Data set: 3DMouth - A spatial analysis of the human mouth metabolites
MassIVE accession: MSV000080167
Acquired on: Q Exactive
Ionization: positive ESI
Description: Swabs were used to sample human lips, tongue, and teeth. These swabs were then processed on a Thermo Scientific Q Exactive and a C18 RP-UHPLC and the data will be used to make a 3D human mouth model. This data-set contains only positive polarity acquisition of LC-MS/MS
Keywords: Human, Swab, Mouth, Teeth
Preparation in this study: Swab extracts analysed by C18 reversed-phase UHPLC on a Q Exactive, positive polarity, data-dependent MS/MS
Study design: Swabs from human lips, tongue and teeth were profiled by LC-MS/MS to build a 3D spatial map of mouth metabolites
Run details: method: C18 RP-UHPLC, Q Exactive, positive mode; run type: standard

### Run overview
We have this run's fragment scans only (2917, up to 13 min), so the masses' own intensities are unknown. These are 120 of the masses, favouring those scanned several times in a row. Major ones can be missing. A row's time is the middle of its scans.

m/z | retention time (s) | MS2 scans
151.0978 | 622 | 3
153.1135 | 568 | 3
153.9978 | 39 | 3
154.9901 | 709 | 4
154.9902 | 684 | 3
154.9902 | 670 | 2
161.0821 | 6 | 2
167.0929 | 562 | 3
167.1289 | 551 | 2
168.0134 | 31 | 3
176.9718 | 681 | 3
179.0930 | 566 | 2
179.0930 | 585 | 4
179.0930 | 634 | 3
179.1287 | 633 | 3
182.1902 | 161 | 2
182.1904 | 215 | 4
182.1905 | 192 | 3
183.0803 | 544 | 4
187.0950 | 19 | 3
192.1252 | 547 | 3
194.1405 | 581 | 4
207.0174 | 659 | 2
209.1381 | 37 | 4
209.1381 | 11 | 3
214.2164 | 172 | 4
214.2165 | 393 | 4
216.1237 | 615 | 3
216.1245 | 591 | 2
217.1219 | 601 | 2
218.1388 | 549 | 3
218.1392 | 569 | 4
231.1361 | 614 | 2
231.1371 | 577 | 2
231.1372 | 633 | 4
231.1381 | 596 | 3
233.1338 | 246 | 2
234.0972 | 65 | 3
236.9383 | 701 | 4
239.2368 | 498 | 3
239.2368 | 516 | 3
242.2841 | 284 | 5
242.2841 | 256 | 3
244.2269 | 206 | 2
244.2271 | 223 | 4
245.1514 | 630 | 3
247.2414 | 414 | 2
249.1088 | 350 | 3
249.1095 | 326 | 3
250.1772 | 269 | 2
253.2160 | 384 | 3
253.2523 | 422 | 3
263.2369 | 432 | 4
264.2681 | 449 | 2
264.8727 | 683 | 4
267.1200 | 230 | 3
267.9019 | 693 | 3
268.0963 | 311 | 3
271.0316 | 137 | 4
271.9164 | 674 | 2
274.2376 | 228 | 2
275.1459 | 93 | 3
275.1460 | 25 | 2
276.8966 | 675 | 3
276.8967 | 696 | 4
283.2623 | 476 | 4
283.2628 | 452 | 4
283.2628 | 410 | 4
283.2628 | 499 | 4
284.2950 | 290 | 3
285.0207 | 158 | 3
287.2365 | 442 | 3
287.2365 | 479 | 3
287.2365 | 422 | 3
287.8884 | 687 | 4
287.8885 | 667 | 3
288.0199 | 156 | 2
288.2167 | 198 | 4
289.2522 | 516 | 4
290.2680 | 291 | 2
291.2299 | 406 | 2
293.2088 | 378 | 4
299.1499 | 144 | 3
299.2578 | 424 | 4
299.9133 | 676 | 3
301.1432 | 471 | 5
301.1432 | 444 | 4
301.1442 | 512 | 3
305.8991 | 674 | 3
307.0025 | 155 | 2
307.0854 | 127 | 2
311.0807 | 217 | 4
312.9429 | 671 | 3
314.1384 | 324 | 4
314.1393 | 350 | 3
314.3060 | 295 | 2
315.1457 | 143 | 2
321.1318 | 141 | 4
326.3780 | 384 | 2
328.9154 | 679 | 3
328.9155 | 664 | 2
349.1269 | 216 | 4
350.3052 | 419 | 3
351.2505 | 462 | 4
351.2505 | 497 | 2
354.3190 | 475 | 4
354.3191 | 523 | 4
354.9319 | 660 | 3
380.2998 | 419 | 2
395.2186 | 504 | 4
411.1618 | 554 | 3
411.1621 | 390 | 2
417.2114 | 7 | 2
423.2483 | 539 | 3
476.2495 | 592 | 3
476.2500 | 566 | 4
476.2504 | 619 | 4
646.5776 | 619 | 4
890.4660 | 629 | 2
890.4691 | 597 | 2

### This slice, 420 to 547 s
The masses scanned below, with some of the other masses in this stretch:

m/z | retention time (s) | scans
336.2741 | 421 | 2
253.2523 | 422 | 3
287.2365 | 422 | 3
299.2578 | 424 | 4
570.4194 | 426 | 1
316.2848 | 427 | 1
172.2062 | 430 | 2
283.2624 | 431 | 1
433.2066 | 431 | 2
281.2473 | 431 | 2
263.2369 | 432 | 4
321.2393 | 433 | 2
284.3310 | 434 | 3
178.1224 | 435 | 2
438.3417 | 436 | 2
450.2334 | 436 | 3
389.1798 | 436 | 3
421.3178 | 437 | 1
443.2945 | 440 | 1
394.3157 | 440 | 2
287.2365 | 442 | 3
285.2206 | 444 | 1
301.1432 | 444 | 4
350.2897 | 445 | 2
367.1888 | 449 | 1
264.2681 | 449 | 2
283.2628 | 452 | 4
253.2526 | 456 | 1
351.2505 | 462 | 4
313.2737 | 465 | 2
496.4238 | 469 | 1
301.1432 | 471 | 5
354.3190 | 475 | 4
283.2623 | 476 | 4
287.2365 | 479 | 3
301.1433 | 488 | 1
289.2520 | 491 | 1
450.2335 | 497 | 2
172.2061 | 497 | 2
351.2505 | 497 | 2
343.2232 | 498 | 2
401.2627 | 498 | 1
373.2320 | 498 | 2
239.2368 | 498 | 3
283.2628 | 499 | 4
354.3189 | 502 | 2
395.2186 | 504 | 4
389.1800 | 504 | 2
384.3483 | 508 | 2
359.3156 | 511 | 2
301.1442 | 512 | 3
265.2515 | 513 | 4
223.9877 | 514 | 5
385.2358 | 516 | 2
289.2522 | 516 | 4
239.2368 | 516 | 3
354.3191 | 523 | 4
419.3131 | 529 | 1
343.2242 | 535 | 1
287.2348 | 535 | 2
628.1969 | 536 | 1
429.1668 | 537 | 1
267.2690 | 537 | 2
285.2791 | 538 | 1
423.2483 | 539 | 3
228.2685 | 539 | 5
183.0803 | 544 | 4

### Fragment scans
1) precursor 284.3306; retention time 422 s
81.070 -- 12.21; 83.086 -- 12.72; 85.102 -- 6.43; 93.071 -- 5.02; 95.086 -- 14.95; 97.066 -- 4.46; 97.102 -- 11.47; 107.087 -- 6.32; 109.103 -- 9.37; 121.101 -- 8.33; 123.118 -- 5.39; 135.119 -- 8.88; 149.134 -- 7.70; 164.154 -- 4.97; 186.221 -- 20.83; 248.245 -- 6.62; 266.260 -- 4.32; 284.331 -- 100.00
Tentative composition C19H42N+. This scan alone may not settle the call.

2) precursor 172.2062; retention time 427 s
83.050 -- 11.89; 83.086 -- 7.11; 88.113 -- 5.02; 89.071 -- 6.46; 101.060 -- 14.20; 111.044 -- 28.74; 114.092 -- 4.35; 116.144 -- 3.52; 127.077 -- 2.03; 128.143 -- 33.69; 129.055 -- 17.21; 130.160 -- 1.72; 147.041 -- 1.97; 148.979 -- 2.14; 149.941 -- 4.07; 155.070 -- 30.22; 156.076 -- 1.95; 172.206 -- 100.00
Tentative composition C11H26N+. This spectrum alone may not be enough to confirm it.

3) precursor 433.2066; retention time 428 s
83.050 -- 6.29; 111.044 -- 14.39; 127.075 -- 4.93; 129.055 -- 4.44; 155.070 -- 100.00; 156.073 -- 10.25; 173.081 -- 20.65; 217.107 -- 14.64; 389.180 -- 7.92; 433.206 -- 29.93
[M+H]+ of C20H32O10; best candidate, uncertain: 1,4,7,14,17,20-hexaoxacyclohexacosane-8,13,21,26-tetrone, O=C1CCCCC(=O)OCCOCCOC(=O)CCCCC(=O)OCCOCCO1. Confidence 0.67.
Candidates for C20H32O10 [M+H]+, with the chance of each:
1,4,7,14,17,20-hexaoxacyclohexacosane-8,13,21,26-tetrone, O=C1CCCCC(=O)OCCOCCOC(=O)CCCCC(=O)OCCOCCO1 67%
not listed 33%
Annotated peaks:
433.206: precursor
389.180: C18H29O9+ (loss of C2H4O)
217.107: C10H17O5+
173.081: C8H13O4+
155.070: C8H11O3+
129.055: C6H9O3+
127.075: C7H11O2+
111.044: C6H7O2+
83.050: C5H7O+

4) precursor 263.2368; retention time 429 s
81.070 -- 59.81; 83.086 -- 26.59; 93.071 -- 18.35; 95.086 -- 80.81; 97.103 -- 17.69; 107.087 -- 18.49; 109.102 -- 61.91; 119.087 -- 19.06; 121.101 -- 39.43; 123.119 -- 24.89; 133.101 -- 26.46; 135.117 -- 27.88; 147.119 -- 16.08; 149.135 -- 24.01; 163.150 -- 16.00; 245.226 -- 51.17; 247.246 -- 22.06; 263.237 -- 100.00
The ion is C18H31O+. Confidence 1.00.
Annotated peaks:
263.237: precursor
245.226: C18H29+ (loss of H2O)
135.117: C10H15+
133.101: C10H13+
121.101: C9H13+
119.087: C9H11+
109.102: C8H13+
97.103: C7H13+
95.086: C7H11+
93.071: C7H9+
83.086: C6H11+
81.070: C6H9+

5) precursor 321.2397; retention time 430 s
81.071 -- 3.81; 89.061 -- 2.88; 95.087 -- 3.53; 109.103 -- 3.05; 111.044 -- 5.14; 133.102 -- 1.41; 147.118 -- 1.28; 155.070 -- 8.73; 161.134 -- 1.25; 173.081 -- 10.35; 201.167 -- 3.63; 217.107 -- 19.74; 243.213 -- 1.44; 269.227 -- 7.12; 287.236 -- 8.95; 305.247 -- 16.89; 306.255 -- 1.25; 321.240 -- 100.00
Tentative composition C18H34NaO3+. This scan alone may not settle the call.

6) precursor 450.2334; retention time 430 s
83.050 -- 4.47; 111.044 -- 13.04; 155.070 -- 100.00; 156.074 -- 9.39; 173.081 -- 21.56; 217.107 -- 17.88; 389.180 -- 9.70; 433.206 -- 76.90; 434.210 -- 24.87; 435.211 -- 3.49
[M+NH4]+ of C20H32O10, probably 1,4,7,14,17,20-hexaoxacyclohexacosane-8,13,21,26-tetrone, O=C1CCCCC(=O)OCCOCCOC(=O)CCCCC(=O)OCCOCCO1. Confidence 0.74.
Candidates for C20H32O10 [M+NH4]+, with the chance of each:
1,4,7,14,17,20-hexaoxacyclohexacosane-8,13,21,26-tetrone, O=C1CCCCC(=O)OCCOCCOC(=O)CCCCC(=O)OCCOCCO1 74%
not listed 26%
Annotated peaks:
433.206: C20H33O10+ (loss of NH3)
389.180: C18H29O9+ (loss of C2H7NO)
217.107: C10H17O5+
173.081: C8H13O4+
155.070: C8H11O3+
111.044: C6H7O2+
83.050: C5H7O+

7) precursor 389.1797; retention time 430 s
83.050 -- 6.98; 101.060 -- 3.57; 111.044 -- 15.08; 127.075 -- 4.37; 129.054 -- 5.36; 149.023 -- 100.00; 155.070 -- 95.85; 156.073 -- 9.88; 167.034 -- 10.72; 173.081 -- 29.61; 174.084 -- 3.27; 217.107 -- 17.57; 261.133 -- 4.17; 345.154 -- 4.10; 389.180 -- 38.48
[M+H]+ of C18H28O9; best candidate, uncertain: 1,4,7,14,17-pentaoxacyclotricosane-8,13,18,23-tetrone, O=C1CCCCC(=O)OCCOC(=O)CCCCC(=O)OCCOCCO1. Confidence 0.65.
Candidates for C18H28O9 [M+H]+, with the chance of each:
1,4,7,14,17-pentaoxacyclotricosane-8,13,18,23-tetrone, O=C1CCCCC(=O)OCCOC(=O)CCCCC(=O)OCCOCCO1 65%
not listed 35%
Annotated peaks:
389.180: precursor
345.154: C16H25O8+ (loss of C2H4O)
261.133: C12H21O6+
217.107: C10H17O5+
173.081: C8H13O4+
167.034: C8H7O4+
155.070: C8H11O3+
149.023: C8H5O3+
129.054: C6H9O3+
127.075: C7H11O2+
111.044: C6H7O2+
83.050: C5H7O+

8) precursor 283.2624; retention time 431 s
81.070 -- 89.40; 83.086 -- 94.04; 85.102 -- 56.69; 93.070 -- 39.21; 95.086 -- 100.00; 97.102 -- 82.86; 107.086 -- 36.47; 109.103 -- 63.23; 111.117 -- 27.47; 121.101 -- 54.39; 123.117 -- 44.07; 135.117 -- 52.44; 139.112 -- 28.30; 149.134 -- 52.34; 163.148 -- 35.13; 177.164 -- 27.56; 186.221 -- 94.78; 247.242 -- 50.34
The ion is C18H35O2+. This scan alone may not settle the call. Confidence 0.95.
Annotated peaks:
247.242: C18H31+ (loss of 2 H2O)
139.112: C9H15O+
135.117: C10H15+
123.117: C9H15+
121.101: C9H13+
111.117: C8H15+
109.103: C8H13+
107.086: C8H11+
97.102: C7H13+
95.086: C7H11+
93.070: C7H9+
85.102: C6H13+
83.086: C6H11+
81.070: C6H9+

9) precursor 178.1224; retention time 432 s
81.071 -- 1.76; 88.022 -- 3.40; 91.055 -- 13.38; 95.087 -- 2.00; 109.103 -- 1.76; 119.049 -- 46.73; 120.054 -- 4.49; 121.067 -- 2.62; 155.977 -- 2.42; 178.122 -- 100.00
The ion is C11H16NO+. This scan alone may not settle the call. Confidence 0.94.
Annotated peaks:
178.122: precursor
119.049: C8H7O+ (loss of C3H9N)
95.087: C7H11+ (loss of C4H5NO)
91.055: C7H7+ (loss of C4H9NO)

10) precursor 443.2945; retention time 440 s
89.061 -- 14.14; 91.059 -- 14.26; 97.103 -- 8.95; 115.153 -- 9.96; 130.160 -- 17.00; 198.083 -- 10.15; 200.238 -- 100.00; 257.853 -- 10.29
Small ions: 130.160 C8H20N+, 89.061 C4H9O2+.

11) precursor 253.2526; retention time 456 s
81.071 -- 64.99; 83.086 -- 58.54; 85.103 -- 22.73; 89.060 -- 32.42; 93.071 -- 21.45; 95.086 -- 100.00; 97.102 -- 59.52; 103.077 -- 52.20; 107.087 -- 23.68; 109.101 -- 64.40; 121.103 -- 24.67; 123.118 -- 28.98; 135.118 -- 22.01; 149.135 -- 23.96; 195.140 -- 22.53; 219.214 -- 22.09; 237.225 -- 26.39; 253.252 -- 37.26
The ion is C17H33O+. This scan alone may not settle the call. Confidence 0.91.
Candidates for C17H34O2 [M+H-H2O]+, with the chance of each:
5-hydroxyheptadecan-2-one, CCCCCCCCCCCCC(O)CCC(C)=O 15%
2-hydroxyheptadecan-4-one, CCCCCCCCCCCCCC(=O)CC(C)O 4%
not listed 81%
Annotated peaks:
253.252: precursor
135.118: C10H15+
123.118: C9H15+
121.103: C9H13+
109.101: C8H13+
97.102: C7H13+
95.086: C7H11+
93.071: C7H9+
85.103: C6H13+
83.086: C6H11+
81.071: C6H9+

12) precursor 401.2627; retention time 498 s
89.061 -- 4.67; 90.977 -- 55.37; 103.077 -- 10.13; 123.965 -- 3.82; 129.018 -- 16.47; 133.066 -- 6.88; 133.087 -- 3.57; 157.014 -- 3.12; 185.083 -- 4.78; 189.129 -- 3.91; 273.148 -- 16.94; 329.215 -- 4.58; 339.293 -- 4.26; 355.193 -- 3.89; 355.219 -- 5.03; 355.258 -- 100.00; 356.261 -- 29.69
Mass differences fit CH2O2 to 355.258. Small ions: 103.077 C5H11O2+.

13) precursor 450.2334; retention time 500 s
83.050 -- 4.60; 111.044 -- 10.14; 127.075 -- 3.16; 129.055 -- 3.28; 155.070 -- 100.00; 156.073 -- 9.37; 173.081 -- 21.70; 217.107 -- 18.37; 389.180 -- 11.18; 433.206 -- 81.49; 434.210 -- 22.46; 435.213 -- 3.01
[M+NH4]+ of C20H32O10, probably 1,4,7,14,17,20-hexaoxacyclohexacosane-8,13,21,26-tetrone, O=C1CCCCC(=O)OCCOCCOC(=O)CCCCC(=O)OCCOCCO1. Confidence 0.74.
Candidates for C20H32O10 [M+NH4]+, with the chance of each:
1,4,7,14,17,20-hexaoxacyclohexacosane-8,13,21,26-tetrone, O=C1CCCCC(=O)OCCOCCOC(=O)CCCCC(=O)OCCOCCO1 74%
not listed 26%
Annotated peaks:
433.206: C20H33O10+ (loss of NH3)
389.180: C18H29O9+ (loss of C2H7NO)
217.107: C10H17O5+
173.081: C8H13O4+
155.070: C8H11O3+
111.044: C6H7O2+
83.050: C5H7O+

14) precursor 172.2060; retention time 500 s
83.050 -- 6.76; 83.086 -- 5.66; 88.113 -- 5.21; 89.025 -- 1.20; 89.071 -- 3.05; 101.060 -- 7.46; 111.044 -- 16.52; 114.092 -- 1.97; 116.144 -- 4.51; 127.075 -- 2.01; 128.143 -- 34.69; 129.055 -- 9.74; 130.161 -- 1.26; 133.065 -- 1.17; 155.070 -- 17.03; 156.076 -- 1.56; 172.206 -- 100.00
Tentative composition C11H26N+. This scan alone may not settle the call.

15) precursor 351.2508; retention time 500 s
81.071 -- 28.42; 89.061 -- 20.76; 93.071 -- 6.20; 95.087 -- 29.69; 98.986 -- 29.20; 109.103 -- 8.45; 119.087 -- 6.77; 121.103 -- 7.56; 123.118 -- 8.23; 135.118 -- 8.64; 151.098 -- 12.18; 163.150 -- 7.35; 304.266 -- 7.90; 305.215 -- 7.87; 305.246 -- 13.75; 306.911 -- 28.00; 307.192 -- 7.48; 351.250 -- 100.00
Mass differences fit CH2O2 to 305.246. Small ions: 135.118 C10H15+, 123.118 C9H15+, 121.103 C9H13+, 119.087 C9H11+, 109.103 C8H13+, 93.071 C7H9+, 81.071 C6H9+.

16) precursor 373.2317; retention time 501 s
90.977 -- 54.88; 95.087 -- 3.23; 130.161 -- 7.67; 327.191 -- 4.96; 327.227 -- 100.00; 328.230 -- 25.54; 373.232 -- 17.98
Mass differences fit CH2O2 to 327.227. Small ions: 130.161 C8H20N+.

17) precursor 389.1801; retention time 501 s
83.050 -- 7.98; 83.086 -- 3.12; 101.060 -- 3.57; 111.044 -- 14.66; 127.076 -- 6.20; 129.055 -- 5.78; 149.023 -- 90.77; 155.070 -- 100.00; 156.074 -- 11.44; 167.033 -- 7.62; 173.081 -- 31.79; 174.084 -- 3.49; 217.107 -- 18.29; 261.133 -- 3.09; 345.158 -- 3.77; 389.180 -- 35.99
[M+H]+ of C18H28O9; best candidate, uncertain: 1,4,7,14,17-pentaoxacyclotricosane-8,13,18,23-tetrone, O=C1CCCCC(=O)OCCOC(=O)CCCCC(=O)OCCOCCO1. Confidence 0.65.
Candidates for C18H28O9 [M+H]+, with the chance of each:
1,4,7,14,17-pentaoxacyclotricosane-8,13,18,23-tetrone, O=C1CCCCC(=O)OCCOC(=O)CCCCC(=O)OCCOCCO1 65%
not listed 35%
Annotated peaks:
389.180: precursor
217.107: C10H17O5+
173.081: C8H13O4+
167.033: C8H7O4+
155.070: C8H11O3+
149.023: C8H5O3+
129.055: C6H9O3+
127.076: C7H11O2+
111.044: C6H7O2+
83.050: C5H7O+

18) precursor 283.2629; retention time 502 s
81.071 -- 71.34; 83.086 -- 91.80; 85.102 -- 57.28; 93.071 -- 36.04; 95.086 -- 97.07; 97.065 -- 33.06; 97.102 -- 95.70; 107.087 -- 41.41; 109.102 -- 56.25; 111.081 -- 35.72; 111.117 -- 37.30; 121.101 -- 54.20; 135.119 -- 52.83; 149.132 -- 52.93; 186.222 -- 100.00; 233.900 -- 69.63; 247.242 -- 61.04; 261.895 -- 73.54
The ion is C18H35O2+. This scan alone may not settle the call. Confidence 0.97.
Annotated peaks:
247.242: C18H31+ (loss of 2 H2O)
149.132: C11H17+
121.101: C9H13+
111.117: C8H15+
111.081: C7H11O+
109.102: C8H13+
107.087: C8H11+
97.102: C7H13+
97.065: C6H9O+
95.086: C7H11+
93.071: C7H9+
85.102: C6H13+
83.086: C6H11+
81.071: C6H9+

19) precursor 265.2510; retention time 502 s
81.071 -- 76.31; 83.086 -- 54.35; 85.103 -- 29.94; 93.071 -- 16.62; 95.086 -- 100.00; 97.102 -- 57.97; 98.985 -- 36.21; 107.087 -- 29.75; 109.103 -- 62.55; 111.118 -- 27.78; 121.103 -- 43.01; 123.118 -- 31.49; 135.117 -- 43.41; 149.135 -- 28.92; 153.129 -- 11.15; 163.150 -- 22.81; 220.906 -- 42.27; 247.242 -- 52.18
Mass differences fit H2O to 247.242. Small ions: 135.117 C10H15+, 97.102 C7H13+, 85.103 C6H13+.

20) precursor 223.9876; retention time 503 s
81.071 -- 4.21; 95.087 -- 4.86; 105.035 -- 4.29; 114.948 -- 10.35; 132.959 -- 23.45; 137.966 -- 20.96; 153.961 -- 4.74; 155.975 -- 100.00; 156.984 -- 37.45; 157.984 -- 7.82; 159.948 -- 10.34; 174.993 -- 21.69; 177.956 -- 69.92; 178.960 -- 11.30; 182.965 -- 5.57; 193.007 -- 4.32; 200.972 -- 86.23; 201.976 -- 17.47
Reads as inorganic or metal-containing ion. Confidence 0.80.

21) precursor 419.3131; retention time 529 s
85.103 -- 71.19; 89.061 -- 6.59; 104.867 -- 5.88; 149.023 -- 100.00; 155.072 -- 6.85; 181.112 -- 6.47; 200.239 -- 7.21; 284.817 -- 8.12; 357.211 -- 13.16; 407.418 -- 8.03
Tentative composition C26H43O4+. Confidence 0.84.
Candidates for C26H42O4 [M+H]+, with the chance of each:
Diisononyl phthalate, CC(C)CCCCCCOC(=O)c1ccccc1C(=O)OCCCCCCC(C)C 15%
not listed 85%
Annotated peaks:
155.072: C8H11O3+
149.023: C8H5O3+
85.103: C6H13+

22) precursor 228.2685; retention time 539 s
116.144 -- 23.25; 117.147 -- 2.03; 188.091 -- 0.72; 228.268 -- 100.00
The ion is C15H34N+. Confidence 0.98.
Annotated peaks:
228.268: precursor
116.144: C7H18N+

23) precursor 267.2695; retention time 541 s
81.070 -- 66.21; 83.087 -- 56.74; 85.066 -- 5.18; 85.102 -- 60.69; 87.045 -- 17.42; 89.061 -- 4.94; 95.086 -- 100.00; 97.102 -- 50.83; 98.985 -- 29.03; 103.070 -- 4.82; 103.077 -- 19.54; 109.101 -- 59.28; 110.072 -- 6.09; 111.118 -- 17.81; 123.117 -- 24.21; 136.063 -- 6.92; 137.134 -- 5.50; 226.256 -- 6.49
The ion is C18H35O+. Confidence 1.00. Class: Fatty Acyls.
Candidates for C18H36O2 [M+H-H2O]+, with the chance of each:
stearic acid, CCCCCCCCCCCCCCCCCC(=O)O 10%
not listed 90%
Annotated peaks:
137.134: C10H17+
123.117: C9H15+
109.101: C8H13+
97.102: C7H13+
95.086: C7H11+
85.102: C6H13+
85.066: C5H9O+
83.087: C6H11+
81.070: C6H9+

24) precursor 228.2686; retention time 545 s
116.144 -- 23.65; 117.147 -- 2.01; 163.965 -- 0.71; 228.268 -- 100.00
The ion is C15H34N+. Confidence 1.00. Class: Organonitrogen compounds.
Annotated peaks:
228.268: precursor
116.144: C7H18N+

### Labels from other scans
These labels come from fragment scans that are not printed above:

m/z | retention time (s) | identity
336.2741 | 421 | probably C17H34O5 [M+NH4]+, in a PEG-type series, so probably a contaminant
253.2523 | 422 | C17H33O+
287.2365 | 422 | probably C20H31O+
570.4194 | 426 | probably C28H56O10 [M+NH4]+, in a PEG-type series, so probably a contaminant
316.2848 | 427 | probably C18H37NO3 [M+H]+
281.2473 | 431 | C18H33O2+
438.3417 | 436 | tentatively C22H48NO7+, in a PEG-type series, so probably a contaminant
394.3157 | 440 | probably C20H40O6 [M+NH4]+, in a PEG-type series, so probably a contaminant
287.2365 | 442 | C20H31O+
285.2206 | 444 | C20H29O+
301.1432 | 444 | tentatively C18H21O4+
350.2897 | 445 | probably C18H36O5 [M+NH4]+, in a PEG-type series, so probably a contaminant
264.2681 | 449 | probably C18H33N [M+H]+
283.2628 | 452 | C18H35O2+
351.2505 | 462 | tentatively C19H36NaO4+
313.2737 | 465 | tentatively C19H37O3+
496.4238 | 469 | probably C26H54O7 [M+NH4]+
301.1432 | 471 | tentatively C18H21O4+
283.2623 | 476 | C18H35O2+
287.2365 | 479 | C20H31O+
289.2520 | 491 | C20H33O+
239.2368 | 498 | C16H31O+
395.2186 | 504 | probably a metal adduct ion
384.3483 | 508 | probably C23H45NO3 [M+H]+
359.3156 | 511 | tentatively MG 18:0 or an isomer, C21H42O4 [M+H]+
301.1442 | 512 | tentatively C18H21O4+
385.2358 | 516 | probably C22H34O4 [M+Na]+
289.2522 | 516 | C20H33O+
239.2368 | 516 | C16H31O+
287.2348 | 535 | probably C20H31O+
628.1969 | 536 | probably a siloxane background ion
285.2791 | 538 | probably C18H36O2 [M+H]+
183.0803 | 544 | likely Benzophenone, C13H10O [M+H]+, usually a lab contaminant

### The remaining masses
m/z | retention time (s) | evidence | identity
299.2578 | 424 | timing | probably [M+H-NH3]+ of the molecule that gives 316.2848 (C18H37NO3)
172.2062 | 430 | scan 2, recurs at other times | tentatively C11H26N+ (perhaps background, or a peak's tail)
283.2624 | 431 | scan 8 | probably C18H35O2+
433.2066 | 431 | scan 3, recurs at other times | tentatively 1,4,7,14,17,20-hexaoxacyclohexacosane-8,13,21,26-tetrone, C20H32O10 [M+H]+, usually a lab contaminant (perhaps background, or a peak's tail)
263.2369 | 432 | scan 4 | C18H31O+
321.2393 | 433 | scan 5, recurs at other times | tentatively C18H34NaO3+ (perhaps background, or a peak's tail)
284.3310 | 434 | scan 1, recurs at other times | tentatively C19H42N+ (perhaps background, or a peak's tail)
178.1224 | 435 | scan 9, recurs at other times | probably C11H16NO+ (perhaps background, or a peak's tail)
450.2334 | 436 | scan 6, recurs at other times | likely 1,4,7,14,17,20-hexaoxacyclohexacosane-8,13,21,26-tetrone, C20H32O10 [M+NH4]+, usually a lab contaminant (perhaps background, or a peak's tail)
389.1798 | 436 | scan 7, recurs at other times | tentatively 1,4,7,14,17-pentaoxacyclotricosane-8,13,18,23-tetrone, C18H28O9 [M+H]+, usually a lab contaminant (perhaps background, or a peak's tail)
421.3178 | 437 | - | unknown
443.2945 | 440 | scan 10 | unknown
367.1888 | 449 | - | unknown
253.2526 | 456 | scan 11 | probably C17H33O+
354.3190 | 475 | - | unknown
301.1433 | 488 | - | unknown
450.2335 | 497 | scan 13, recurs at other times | likely 1,4,7,14,17,20-hexaoxacyclohexacosane-8,13,21,26-tetrone, C20H32O10 [M+NH4]+, usually a lab contaminant (perhaps background, or a peak's tail)
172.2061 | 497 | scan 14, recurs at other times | tentatively C11H26N+ (perhaps background, or a peak's tail)
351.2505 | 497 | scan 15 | unknown
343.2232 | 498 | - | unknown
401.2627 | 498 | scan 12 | unknown
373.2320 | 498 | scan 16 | unknown
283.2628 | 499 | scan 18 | probably C18H35O2+
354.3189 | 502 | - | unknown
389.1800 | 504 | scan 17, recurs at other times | tentatively 1,4,7,14,17-pentaoxacyclotricosane-8,13,18,23-tetrone, C18H28O9 [M+H]+, usually a lab contaminant (perhaps background, or a peak's tail)
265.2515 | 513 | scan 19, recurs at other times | unknown (perhaps background, or a peak's tail)
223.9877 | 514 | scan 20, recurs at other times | probably an inorganic or metal-containing ion (perhaps background, or a peak's tail)
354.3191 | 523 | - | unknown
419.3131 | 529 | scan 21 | tentatively C26H43O4+
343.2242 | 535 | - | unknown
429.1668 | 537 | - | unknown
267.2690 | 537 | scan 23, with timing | probably [M+H-H2O]+ of the molecule that gives 285.2791 (C18H36O2)
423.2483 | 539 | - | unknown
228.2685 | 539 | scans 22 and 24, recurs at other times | C15H34N+ (perhaps background, or a peak's tail)

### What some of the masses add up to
- At 427 s, 2 masses probably come from one molecule, C18H37NO3: 316.2848 [M+H]+ and 299.2578 [M+H-NH3]+.
- At 538 s, 2 masses probably come from one molecule, C18H36O2: 285.2791 [M+H]+ and 267.2690 [M+H-H2O]+.